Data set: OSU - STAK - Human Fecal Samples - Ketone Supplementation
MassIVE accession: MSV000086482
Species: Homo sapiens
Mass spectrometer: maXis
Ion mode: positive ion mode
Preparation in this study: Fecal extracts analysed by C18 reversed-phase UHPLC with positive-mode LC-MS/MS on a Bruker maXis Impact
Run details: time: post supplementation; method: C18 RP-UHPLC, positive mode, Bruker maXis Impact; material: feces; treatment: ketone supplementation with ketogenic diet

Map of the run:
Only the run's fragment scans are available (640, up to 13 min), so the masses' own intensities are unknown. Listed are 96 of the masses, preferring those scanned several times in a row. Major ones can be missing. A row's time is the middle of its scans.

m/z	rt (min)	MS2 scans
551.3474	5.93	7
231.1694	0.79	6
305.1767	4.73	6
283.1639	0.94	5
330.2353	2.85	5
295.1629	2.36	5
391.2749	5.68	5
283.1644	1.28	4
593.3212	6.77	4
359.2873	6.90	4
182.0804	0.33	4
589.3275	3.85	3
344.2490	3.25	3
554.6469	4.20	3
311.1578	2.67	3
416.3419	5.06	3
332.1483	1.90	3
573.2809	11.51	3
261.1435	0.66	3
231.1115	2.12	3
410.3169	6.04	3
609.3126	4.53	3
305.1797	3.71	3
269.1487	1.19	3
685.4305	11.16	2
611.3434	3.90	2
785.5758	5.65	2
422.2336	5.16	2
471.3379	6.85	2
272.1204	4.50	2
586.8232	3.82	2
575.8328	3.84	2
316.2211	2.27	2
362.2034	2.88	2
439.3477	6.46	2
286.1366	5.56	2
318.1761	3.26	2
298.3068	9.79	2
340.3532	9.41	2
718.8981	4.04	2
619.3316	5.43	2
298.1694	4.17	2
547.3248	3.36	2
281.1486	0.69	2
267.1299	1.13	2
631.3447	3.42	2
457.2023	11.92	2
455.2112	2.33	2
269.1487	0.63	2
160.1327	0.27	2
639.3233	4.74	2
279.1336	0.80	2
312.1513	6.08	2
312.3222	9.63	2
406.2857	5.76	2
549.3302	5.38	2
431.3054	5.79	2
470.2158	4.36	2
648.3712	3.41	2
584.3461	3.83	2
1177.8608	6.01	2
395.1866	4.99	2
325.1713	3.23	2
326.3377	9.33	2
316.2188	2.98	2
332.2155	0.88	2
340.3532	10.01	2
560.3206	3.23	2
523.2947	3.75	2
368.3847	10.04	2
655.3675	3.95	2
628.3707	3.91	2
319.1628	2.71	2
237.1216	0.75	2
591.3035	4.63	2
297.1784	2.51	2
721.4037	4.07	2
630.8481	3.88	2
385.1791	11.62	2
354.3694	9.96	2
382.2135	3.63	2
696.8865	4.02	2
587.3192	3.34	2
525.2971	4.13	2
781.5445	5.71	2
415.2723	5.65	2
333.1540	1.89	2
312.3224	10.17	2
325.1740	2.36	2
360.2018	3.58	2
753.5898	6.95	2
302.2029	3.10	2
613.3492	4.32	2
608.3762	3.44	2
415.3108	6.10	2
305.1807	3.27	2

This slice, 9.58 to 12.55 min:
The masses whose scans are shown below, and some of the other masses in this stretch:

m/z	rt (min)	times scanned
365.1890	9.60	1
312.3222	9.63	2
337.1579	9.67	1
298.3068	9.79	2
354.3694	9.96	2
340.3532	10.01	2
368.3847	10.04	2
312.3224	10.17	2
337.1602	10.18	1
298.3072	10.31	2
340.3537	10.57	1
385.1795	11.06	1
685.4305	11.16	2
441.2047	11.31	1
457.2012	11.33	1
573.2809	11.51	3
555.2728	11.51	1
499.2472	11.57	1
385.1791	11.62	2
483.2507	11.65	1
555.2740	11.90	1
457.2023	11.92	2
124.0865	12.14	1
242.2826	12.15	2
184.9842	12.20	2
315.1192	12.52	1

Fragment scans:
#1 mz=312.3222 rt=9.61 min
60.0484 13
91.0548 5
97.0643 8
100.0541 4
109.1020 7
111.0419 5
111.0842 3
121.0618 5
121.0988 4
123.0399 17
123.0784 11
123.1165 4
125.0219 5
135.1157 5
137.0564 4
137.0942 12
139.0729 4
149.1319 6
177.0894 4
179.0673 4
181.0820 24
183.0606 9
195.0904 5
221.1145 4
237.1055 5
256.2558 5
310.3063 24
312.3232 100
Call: Tentative composition C20H42NO+. A better scan would help confirm this. Much of the strong signal is not assigned to this ion.

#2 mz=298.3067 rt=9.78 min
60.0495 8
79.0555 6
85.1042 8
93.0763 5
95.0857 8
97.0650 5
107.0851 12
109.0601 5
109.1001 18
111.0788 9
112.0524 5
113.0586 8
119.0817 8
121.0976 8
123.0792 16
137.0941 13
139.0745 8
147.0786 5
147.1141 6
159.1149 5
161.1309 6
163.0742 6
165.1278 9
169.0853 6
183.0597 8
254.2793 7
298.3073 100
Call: Tentative composition C19H40NO+. A better scan would help confirm this.

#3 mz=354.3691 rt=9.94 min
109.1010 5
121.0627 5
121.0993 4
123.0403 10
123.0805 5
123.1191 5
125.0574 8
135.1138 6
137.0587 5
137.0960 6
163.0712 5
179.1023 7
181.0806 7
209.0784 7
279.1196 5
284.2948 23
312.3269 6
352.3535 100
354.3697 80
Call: Composition C23H48NO+; not identified further. A better scan would help confirm this.

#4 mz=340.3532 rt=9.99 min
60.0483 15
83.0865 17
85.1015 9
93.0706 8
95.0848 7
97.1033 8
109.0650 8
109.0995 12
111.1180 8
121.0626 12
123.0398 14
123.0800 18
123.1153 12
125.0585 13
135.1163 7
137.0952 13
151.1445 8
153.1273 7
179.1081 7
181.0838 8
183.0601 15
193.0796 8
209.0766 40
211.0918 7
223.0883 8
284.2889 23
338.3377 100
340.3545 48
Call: Composition C22H46NO+; not identified further. A better scan would help confirm this. Much of the strong signal is not assigned to this ion.

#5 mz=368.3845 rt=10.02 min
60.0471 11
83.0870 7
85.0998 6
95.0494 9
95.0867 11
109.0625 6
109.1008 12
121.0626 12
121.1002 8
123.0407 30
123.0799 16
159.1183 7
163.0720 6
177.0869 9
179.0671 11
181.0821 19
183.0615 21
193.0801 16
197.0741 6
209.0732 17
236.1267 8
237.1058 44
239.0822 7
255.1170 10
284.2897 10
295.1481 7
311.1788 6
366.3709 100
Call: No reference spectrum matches. No formula scored well. By mass alone: 95.0867 C7H11+, 85.0998 C6H13+.

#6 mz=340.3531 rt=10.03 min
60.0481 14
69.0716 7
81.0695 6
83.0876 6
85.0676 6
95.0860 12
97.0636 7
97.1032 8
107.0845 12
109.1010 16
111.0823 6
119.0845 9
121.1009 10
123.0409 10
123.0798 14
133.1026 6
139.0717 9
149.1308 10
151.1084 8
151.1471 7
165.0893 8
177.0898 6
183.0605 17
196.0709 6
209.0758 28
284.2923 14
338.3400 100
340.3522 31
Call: Composition C22H46NO+; not identified further. A better scan would help confirm this.

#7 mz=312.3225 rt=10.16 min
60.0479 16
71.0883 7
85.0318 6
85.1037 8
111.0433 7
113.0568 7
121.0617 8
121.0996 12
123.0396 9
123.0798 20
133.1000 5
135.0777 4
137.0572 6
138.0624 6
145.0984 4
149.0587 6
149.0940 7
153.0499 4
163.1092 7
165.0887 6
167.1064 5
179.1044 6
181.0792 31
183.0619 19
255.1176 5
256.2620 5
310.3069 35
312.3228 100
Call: Tentative composition C20H42NO+. A better scan would help confirm this.

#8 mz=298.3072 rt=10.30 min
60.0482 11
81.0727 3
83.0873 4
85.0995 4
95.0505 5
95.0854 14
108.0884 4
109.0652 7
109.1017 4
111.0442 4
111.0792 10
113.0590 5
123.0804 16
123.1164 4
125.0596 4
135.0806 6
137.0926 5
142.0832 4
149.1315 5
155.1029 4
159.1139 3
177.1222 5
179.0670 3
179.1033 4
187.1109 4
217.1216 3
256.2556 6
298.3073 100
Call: Composition C19H40NO+; not identified further. A better scan would help confirm this.

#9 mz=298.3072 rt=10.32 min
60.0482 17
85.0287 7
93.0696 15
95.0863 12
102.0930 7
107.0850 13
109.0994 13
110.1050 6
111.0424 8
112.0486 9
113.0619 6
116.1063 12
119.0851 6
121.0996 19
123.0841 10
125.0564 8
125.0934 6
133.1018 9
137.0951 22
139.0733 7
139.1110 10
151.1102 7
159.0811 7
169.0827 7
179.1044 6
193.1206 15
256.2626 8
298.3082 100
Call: Composition C19H40NO+; not identified further. A better scan would help confirm this.

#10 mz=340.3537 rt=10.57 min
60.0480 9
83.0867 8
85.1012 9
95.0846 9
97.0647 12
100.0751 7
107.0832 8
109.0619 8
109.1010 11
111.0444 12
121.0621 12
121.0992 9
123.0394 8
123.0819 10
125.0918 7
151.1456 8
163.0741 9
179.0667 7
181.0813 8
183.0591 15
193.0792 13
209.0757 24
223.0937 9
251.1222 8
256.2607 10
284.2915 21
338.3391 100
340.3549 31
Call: Composition C22H46NO+; not identified further. A better scan would help confirm this.

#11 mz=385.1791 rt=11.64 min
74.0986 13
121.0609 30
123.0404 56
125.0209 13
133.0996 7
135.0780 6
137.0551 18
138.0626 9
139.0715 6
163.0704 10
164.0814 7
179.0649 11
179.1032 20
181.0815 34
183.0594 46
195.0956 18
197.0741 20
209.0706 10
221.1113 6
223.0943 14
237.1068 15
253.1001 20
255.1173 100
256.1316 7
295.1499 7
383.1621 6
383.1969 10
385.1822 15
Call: Tentative composition C17H30NaO8+. Estimated probability 0.60.
Assigned peaks: 385.1822: C17H30NaO8+ precursor; 295.1499: C14H24NaO5+ (loss of C3H6O3); 255.1173: C11H20NaO5+; 237.1068: C11H18NaO4+; 223.0943: C10H16NaO4+; 181.0815: C8H14NaO3+; 179.1032: C9H16NaO2+; 139.0715: C6H12NaO2+; 135.0780: C7H12NaO+; 125.0209: C4H6NaO3+; 123.0404: C5H8NaO2+; 121.0609: C6H10NaO+

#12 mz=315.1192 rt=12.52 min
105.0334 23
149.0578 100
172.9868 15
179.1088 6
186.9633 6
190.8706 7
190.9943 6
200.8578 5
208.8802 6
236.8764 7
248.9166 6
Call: C16H20NaO5+; most likely C16H20O5 as [M+Na]+. No structure assigned. Estimated probability 0.72.
Candidates for C16H20O5 [M+Na]+, with the chance of each: 2-[2-(2-prop-2-ynoxyethoxy)ethoxy]ethyl benzoate, C#CCOCCOCCOCCOC(=O)c1ccccc1 (0.42); something else (0.58)
Assigned peaks: 190.9943: C7H4NaO5+; 105.0334: C7H5O+

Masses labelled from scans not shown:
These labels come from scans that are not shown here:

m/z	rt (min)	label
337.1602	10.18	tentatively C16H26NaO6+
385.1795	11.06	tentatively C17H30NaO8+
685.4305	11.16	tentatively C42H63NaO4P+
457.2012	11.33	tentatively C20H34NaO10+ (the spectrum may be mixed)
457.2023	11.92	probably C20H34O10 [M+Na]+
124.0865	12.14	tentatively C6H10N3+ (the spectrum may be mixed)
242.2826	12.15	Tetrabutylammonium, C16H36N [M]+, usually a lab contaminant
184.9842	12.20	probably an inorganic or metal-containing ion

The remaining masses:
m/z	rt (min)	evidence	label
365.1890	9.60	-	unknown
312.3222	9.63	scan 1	tentatively C20H42NO+ (the spectrum may be mixed)
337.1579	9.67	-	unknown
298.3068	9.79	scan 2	tentatively C19H40NO+
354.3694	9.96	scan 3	probably C23H48NO+
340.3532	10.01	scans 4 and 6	probably C22H46NO+ (the spectrum may be mixed)
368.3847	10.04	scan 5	unknown
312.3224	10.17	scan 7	tentatively C20H42NO+
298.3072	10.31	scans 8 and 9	probably C19H40NO+
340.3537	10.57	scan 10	probably C22H46NO+
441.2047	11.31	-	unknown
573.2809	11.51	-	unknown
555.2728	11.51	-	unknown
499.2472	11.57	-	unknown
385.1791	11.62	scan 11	tentatively C17H30NaO8+
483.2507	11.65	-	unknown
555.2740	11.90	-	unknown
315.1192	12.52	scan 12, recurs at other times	probably C16H20O5 [M+Na]+ (perhaps background, or a peak's tail)